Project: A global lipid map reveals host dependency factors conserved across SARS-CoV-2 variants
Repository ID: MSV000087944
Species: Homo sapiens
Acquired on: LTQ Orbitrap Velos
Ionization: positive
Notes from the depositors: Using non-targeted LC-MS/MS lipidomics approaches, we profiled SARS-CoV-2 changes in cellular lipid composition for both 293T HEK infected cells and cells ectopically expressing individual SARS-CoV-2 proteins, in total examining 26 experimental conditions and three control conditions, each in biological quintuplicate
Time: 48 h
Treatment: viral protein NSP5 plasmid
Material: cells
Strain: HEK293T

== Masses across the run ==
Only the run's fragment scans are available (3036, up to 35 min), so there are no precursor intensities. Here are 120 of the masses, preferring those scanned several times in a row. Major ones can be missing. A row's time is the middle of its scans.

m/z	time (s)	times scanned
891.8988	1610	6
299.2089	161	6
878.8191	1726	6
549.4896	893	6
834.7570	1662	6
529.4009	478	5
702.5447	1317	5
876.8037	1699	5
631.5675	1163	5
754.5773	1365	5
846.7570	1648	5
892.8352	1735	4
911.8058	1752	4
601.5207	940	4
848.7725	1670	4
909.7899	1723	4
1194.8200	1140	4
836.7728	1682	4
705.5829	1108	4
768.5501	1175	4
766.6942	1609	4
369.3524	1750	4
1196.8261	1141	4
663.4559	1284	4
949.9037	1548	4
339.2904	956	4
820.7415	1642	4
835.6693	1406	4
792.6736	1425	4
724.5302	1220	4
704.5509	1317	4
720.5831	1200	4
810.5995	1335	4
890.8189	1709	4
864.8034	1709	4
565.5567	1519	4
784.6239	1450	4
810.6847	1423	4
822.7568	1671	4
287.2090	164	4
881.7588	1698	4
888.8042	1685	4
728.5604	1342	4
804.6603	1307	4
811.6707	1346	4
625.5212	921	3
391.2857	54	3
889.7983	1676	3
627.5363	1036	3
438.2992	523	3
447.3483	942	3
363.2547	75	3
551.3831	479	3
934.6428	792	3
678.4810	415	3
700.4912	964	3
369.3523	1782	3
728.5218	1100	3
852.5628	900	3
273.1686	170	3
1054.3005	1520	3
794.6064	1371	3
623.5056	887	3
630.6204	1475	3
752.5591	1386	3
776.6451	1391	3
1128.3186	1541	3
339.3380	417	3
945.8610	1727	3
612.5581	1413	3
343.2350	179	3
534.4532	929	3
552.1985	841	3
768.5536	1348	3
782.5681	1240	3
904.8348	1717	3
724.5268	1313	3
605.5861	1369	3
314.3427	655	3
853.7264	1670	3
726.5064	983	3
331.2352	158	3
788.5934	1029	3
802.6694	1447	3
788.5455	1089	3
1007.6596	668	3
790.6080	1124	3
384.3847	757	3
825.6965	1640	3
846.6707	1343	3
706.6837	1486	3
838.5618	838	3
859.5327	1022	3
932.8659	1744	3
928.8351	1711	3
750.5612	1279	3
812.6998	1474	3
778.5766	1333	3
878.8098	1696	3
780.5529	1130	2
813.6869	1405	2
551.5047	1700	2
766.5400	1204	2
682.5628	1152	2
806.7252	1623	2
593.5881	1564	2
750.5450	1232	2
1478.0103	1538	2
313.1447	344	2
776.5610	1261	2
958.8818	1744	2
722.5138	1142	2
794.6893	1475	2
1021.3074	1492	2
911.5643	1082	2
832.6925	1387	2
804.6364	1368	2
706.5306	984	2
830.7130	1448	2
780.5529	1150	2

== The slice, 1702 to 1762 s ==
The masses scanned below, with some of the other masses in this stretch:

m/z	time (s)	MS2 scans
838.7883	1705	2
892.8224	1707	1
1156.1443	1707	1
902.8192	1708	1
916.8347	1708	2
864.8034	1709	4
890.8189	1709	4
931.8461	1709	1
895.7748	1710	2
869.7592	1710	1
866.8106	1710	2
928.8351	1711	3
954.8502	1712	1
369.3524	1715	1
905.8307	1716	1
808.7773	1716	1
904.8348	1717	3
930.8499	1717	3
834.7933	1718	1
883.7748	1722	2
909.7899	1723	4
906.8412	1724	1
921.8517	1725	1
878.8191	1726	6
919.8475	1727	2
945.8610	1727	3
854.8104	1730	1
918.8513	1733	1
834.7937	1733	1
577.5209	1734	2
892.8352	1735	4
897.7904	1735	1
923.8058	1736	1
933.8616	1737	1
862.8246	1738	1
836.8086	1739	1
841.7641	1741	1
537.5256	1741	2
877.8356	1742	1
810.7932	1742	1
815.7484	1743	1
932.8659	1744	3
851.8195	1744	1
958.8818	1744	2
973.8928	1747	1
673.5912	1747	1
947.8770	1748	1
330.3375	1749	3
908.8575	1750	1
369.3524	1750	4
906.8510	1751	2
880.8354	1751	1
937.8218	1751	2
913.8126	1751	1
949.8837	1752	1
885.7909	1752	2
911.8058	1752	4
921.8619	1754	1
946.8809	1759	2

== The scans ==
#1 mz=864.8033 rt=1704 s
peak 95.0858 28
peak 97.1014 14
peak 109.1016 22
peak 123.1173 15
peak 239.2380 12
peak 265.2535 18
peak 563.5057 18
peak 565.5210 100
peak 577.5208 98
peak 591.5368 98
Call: Level 3: TG 51:1 | C54H102O6 | [M+NH4]+.
Peak formulas, by exact mass:
  591.5368: C38H71O4+
  577.5208: C37H69O4+
  565.5210: C36H69O4+
  563.5057: C36H67O4+
  265.2535: C18H33O+
  239.2380: C16H31O+
  123.1173: C9H15+
  109.1016: C8H13+
  97.1014: C7H13+
  95.0858: C7H11+

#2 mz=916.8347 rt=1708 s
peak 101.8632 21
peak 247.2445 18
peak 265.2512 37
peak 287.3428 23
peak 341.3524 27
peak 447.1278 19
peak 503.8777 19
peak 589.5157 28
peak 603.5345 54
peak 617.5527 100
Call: Lipid: TG 55:3 (C58H106O6, [M+NH4]+).
Peak formulas, by exact mass:
  617.5527: C40H73O4+
  603.5345: C39H71O4+

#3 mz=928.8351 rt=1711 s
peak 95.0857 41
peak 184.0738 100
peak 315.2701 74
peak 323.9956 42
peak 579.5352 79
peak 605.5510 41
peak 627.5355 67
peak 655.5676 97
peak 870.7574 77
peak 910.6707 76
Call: Level 4: C59H110NO6+.
Peak formulas, by exact mass:
  870.7574: C55H100NO6+ (C4H10 lost)
  655.5676: C43H75O4+
  627.5355: C41H71O4+
  605.5510: C39H73O4+
  579.5352: C37H71O4+
  315.2701: C22H35O+
  95.0857: C7H11+

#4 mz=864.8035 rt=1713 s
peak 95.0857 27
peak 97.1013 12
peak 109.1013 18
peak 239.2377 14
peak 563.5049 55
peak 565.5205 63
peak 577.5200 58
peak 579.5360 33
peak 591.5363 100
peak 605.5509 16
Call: triacylglycerol; TG 51:1; C54H102O6; [M+NH4]+.
Peak formulas, by exact mass:
  605.5509: C39H73O4+
  591.5363: C38H71O4+
  579.5360: C37H71O4+
  577.5200: C37H69O4+
  565.5205: C36H69O4+
  563.5049: C36H67O4+
  239.2377: C16H31O+
  109.1013: C8H13+
  97.1013: C7H13+
  95.0857: C7H11+

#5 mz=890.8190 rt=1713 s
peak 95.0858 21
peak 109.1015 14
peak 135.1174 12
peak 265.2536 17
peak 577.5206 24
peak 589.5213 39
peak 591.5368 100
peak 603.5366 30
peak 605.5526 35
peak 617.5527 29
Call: Lipid: TG 53:2 (C56H104O6, [M+NH4]+).
Peak formulas, by exact mass:
  617.5527: C40H73O4+
  605.5526: C39H73O4+
  603.5366: C39H71O4+
  591.5368: C38H71O4+
  589.5213: C38H69O4+
  577.5206: C37H69O4+
  265.2536: C18H33O+
  135.1174: C10H15+
  109.1015: C8H13+
  95.0858: C7H11+

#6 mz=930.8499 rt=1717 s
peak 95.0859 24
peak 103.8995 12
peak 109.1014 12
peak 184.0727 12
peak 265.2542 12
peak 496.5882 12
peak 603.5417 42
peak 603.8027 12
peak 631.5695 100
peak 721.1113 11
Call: C59H112NO6+; most likely C59H108O6 as [M+NH4]+. No structure assigned. Estimated probability 0.99. Class: Glycerolipids.
Peak formulas, by exact mass:
  631.5695: C41H75O4+
  265.2542: C18H33O+
  109.1014: C8H13+
  95.0859: C7H11+

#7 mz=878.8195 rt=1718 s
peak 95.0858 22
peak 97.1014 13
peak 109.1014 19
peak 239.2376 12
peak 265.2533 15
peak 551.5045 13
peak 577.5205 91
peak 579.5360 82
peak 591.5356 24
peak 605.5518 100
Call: Level 3: TG 52:1 | C55H104O6 | [M+NH4]+.
Peak formulas, by exact mass:
  605.5518: C39H73O4+
  591.5356: C38H71O4+
  579.5360: C37H71O4+
  577.5205: C37H69O4+
  551.5045: C35H67O4+
  265.2533: C18H33O+
  239.2376: C16H31O+
  109.1014: C8H13+
  97.1014: C7H13+
  95.0858: C7H11+

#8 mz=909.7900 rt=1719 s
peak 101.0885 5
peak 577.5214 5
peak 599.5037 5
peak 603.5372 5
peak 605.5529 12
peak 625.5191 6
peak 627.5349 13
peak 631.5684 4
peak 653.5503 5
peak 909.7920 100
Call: C57H106NaO6+; most likely C57H106O6 as [M+Na]+. No structure assigned. Estimated probability 0.95. Class: Glycerolipids.
Peak formulas, by exact mass:
  909.7920: C57H106NaO6+ precursor
  653.5503: C41H74NaO4+
  631.5684: C41H75O4+
  625.5191: C39H70NaO4+
  605.5529: C39H73O4+
  603.5372: C39H71O4+
  577.5214: C37H69O4+

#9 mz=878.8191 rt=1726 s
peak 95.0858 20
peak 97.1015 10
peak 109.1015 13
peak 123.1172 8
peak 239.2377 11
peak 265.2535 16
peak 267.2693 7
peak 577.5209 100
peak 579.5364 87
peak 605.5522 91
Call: Level 3: TG 52:1 | C55H104O6 | [M+NH4]+. Only the total of carbons and double bonds is known.
Peak formulas, by exact mass:
  605.5522: C39H73O4+
  579.5364: C37H71O4+
  577.5209: C37H69O4+
  267.2693: C18H35O+
  265.2535: C18H33O+
  239.2377: C16H31O+
  123.1172: C9H15+
  109.1015: C8H13+
  97.1015: C7H13+
  95.0858: C7H11+

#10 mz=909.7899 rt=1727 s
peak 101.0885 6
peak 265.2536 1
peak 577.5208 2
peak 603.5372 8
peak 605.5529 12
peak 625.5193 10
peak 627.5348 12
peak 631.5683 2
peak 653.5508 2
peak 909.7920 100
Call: C57H106NaO6+; most likely C57H106O6 as [M+Na]+. No structure assigned. Estimated probability 0.97. Class: Glycerolipids.
Peak formulas, by exact mass:
  909.7920: C57H106NaO6+ precursor
  653.5508: C41H74NaO4+
  631.5683: C41H75O4+
  625.5193: C39H70NaO4+
  605.5529: C39H73O4+
  603.5372: C39H71O4+
  577.5208: C37H69O4+
  265.2536: C18H33O+

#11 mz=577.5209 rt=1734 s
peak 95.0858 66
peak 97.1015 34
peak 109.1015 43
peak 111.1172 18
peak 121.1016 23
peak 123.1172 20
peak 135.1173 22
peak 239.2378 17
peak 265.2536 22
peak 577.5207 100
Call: Ion formula C37H69O4+; adduct and structure open. Estimated probability 1.00. Class: Glycerolipids.
Peak formulas, by exact mass:
  577.5207: C37H69O4+ precursor
  265.2536: C18H33O+
  239.2378: C16H31O+
  135.1173: C10H15+
  123.1172: C9H15+
  121.1016: C9H13+
  111.1172: C8H15+
  109.1015: C8H13+
  97.1015: C7H13+
  95.0858: C7H11+

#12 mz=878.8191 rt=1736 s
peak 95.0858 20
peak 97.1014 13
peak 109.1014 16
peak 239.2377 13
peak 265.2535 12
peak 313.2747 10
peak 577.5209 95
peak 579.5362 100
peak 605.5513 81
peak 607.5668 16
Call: Lipid: TG 52:1 (C55H104O6, [M+NH4]+).
Peak formulas, by exact mass:
  607.5668: C39H75O4+
  605.5513: C39H73O4+
  579.5362: C37H71O4+
  577.5209: C37H69O4+
  313.2747: C19H37O3+
  265.2535: C18H33O+
  239.2377: C16H31O+
  109.1014: C8H13+
  97.1014: C7H13+
  95.0858: C7H11+

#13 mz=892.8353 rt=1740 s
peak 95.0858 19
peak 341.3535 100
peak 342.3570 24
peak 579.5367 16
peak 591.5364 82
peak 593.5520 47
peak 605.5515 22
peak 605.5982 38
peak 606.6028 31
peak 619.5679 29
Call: [M+NH4]+ of TG 53:1, C56H106O6 (rule-based lipid annotation).
Peak formulas, by exact mass:
  619.5679: C40H75O4+
  605.5515: C39H73O4+
  593.5520: C38H73O4+
  591.5364: C38H71O4+
  579.5367: C37H71O4+
  95.0858: C7H11+

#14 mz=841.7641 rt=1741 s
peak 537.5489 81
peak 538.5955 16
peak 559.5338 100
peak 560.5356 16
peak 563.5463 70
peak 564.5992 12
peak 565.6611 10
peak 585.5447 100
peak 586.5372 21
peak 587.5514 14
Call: Tentative composition C53H102NaO5+. Another ion of the same compound would help confirm this.

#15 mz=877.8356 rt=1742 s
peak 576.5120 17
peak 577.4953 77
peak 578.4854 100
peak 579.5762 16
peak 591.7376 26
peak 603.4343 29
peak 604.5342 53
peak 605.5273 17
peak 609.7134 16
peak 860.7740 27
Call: Tentative composition C55H109N2O5+. A better scan would help confirm this.

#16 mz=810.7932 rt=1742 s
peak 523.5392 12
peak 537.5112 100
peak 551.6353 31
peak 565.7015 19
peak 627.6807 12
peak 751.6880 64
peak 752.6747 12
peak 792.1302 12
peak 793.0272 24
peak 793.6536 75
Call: Tentative composition C51H104NO5+.

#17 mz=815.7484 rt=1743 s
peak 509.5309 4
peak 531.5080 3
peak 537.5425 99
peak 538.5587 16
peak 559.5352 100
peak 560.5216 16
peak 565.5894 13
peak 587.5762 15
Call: Tentative composition C51H100NaO5+. Another ion of the same compound would help confirm this.

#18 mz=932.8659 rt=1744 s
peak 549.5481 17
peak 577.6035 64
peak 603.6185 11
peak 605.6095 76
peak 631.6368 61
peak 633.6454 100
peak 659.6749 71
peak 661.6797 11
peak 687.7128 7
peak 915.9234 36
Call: Tentative composition C59H114NO6+. A better scan would help confirm this.

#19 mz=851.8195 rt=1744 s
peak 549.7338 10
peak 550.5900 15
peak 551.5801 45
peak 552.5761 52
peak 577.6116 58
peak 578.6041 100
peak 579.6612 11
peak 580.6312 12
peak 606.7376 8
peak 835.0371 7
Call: Tentative composition C53H107N2O5+.

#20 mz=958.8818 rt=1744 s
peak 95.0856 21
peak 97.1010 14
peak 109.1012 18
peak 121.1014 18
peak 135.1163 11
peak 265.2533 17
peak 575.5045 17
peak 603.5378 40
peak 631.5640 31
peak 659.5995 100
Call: Lipid: TG 58:3 (C61H112O6, [M+NH4]+).
Peak formulas, by exact mass:
  659.5995: C43H79O4+
  603.5378: C39H71O4+
  575.5045: C37H67O4+
  265.2533: C18H33O+
  135.1163: C10H15+
  121.1014: C9H13+
  109.1012: C8H13+
  97.1010: C7H13+
  95.0856: C7H11+

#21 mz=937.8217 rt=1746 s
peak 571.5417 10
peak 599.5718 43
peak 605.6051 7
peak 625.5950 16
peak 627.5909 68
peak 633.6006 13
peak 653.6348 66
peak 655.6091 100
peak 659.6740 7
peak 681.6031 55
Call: Ion formula C59H110NaO6+; adduct and structure open. A better scan would help confirm this.

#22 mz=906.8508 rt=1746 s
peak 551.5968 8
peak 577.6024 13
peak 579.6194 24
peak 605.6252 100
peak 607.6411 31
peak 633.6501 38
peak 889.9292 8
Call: C57H112NO6+; most likely C57H108O6 as [M+NH4]+. No structure assigned. Estimated probability 0.82.
Peak formulas, by exact mass:
  607.6411: C41H83O2+
  605.6252: C41H81O2+

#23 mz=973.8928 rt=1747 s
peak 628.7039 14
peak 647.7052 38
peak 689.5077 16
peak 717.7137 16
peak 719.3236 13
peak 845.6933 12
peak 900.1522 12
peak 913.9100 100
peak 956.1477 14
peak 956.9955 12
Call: Tentative composition C61H117N2O6+. Another ion of the same compound would help confirm this.

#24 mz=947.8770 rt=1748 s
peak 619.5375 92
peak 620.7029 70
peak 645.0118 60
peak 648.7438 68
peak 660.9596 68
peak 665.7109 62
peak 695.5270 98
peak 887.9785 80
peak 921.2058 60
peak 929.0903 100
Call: Tentative composition C59H115N2O6+. Another ion of the same compound would help confirm this.

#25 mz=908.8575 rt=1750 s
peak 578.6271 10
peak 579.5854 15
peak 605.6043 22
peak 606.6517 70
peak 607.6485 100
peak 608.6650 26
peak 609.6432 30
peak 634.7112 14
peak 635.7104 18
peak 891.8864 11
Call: Ion formula C57H112NO6+; adduct and structure open. The selected precursor is its M+2 isotope peak.

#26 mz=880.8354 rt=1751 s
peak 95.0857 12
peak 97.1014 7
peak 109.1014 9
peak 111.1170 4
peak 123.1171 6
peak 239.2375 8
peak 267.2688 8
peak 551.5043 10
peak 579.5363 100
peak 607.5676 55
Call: Level 3: TG 52:0 | C55H106O6 | [M+NH4]+.
Peak formulas, by exact mass:
  607.5676: C39H75O4+
  579.5363: C37H71O4+
  551.5043: C35H67O4+
  267.2688: C18H35O+
  239.2375: C16H31O+
  123.1171: C9H15+
  109.1014: C8H13+
  97.1014: C7H13+
  95.0857: C7H11+

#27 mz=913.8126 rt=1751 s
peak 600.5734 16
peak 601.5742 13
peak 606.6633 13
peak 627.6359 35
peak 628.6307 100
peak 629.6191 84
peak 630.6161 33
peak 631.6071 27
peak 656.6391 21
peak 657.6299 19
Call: Tentative composition C57H108NaO6+. The selected precursor is its M+2 isotope peak.

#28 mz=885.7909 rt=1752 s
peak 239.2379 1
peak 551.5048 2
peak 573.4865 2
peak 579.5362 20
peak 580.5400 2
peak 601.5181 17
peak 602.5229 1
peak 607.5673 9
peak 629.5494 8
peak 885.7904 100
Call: Elutes with scan 26, and the two masses fit one molecule, C55H106O6, as [M+NH4]+ there and [M+Na]+ here. The ion is then C55H106NaO6+.
Peak formulas, by exact mass:
  885.7904: C55H106NaO6+ precursor
  629.5494: C39H74NaO4+
  601.5181: C37H70NaO4+
  573.4865: C35H66NaO4+
  239.2379: C16H31O+

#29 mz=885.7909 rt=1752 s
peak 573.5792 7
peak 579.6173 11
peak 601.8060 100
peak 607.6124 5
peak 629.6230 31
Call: Elutes with scan 26, and together they fit one molecule, C55H106O6, as [M+NH4]+ there and [M+Na]+ here. So this ion is probably C55H106NaO6+.

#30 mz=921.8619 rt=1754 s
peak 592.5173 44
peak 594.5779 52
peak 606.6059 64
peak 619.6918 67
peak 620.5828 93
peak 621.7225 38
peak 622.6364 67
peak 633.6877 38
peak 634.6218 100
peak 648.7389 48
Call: Tentative composition C57H113N2O6+. Another ion of the same compound would help confirm this.

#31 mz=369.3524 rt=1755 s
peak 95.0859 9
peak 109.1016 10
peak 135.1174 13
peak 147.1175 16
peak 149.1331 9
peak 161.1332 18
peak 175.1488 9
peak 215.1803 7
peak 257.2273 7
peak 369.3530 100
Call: Ion formula C27H45+; adduct and structure open. Estimated probability 1.00. Class: Steroids and steroid derivatives.
Peak formulas, by exact mass:
  369.3530: C27H45+ precursor
  257.2273: C19H29+ (C8H16 lost)
  215.1803: C16H23+ (C11H22 lost)
  175.1488: C13H19+ (C14H26 lost)
  161.1332: C12H17+
  149.1331: C11H17+
  147.1175: C11H15+
  135.1174: C10H15+
  109.1016: C8H13+
  95.0859: C7H11+

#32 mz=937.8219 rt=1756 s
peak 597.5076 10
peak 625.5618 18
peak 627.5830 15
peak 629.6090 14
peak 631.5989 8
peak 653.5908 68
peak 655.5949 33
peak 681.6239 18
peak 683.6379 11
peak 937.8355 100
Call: Tentative composition C59H110NaO6+.
Peak formulas, by exact mass:
  683.6379: C46H83O3+
  653.5908: C44H77O3+
  629.6090: C39H81O5+
  597.5076: C34H70NaO6+

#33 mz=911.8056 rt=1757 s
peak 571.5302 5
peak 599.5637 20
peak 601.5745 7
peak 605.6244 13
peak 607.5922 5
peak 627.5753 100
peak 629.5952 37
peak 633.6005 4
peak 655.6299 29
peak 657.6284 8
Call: Appears at about the same time as scan 22, and the two masses fit one molecule, C57H108O6, as [M+NH4]+ there and [M+Na]+ here. That would make the ion C57H108NaO6+.
Peak formulas, by exact mass:
  627.5753: C42H75O3+
  605.6244: C41H81O2+
  599.5637: C37H75O5+
  571.5302: C35H71O5+

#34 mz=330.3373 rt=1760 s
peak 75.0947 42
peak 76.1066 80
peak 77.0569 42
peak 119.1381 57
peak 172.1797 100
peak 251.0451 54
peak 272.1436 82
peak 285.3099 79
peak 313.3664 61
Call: Tentative composition C20H44NO2+. Much of the strong signal is not assigned to this ion.

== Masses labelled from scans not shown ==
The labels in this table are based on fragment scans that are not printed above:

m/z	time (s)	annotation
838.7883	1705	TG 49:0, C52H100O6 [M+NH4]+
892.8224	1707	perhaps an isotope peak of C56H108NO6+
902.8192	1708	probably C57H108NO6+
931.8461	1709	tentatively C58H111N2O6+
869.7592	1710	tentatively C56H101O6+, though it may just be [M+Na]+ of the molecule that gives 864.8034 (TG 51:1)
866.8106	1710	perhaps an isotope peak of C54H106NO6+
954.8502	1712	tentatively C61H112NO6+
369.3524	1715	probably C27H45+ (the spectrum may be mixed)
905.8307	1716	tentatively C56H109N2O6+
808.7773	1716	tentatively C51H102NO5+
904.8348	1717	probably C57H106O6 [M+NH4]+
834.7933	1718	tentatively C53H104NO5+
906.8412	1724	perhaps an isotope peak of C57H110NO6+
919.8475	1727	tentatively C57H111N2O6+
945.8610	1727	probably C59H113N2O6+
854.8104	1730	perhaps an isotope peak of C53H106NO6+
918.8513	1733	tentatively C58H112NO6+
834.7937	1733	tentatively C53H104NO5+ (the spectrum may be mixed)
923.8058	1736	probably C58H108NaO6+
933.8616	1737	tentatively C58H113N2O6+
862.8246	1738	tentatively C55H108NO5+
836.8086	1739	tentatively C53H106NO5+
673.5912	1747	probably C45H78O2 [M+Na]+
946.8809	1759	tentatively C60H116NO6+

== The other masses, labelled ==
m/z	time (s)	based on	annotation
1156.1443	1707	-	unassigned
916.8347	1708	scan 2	TG 55:3, C58H106O6 [M+NH4]+
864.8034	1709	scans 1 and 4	TG 51:1, C54H102O6 [M+NH4]+
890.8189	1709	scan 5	TG 53:2, C56H104O6 [M+NH4]+
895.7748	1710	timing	probably [M+Na]+ of the molecule that gives 890.8189 (TG 53:2)
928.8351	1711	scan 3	C59H110NO6+
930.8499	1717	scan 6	probably C59H108O6 [M+NH4]+
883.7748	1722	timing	probably [M+Na]+ of the molecule that gives 878.8191 (TG 52:1)
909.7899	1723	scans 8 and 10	probably C57H106O6 [M+Na]+
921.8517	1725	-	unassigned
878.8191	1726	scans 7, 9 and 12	TG 52:1, C55H104O6 [M+NH4]+
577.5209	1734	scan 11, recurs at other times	C37H69O4+ (perhaps background, or a peak's tail)
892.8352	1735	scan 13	TG 53:1, C56H106O6 [M+NH4]+
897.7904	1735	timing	probably [M+Na]+ of the molecule that gives 892.8352 (TG 53:1)
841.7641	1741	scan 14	tentatively C53H102NaO5+
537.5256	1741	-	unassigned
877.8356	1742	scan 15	tentatively C55H109N2O5+
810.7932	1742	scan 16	tentatively C51H104NO5+
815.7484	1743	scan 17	tentatively C51H100NaO5+
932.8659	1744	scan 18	tentatively C59H114NO6+
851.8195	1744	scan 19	tentatively C53H107N2O5+
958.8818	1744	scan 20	TG 58:3, C61H112O6 [M+NH4]+
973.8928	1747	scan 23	tentatively C61H117N2O6+
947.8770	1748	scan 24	tentatively C59H115N2O6+
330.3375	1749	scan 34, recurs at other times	tentatively C20H44NO2+ (the spectrum may be mixed) (perhaps background, or a peak's tail)
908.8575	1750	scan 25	perhaps an isotope peak of C57H112NO6+
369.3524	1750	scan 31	C27H45+
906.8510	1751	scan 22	probably C57H108O6 [M+NH4]+
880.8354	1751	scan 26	TG 52:0, C55H106O6 [M+NH4]+
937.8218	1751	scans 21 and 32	probably C59H110NaO6+
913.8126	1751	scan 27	perhaps an isotope peak of C57H108NaO6+
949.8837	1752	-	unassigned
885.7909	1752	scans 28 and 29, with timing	probably [M+Na]+ of the molecule that gives 880.8354 (TG 52:0)
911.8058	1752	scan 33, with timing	probably [M+Na]+ of the molecule that gives 906.8510 (C57H108O6)
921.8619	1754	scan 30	tentatively C57H113N2O6+

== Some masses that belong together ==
- At 1709 s, 2 masses probably come from one molecule, TG 53:2 (C56H104O6): 890.8189 [M+NH4]+ and 895.7748 [M+Na]+.
- At 1726 s, 2 masses probably come from one molecule, TG 52:1 (C55H104O6): 878.8191 [M+NH4]+ and 883.7748 [M+Na]+.
- At 1735 s, 2 masses probably come from one molecule, TG 53:1 (C56H106O6): 892.8352 [M+NH4]+ and 897.7904 [M+Na]+.
- At 1751 s, 2 masses probably come from one molecule, C57H108O6: 906.8510 [M+NH4]+ and 911.8058 [M+Na]+.
- At 1751 s, 2 masses probably come from one molecule, TG 52:0 (C55H106O6): 880.8354 [M+NH4]+ and 885.7909 [M+Na]+.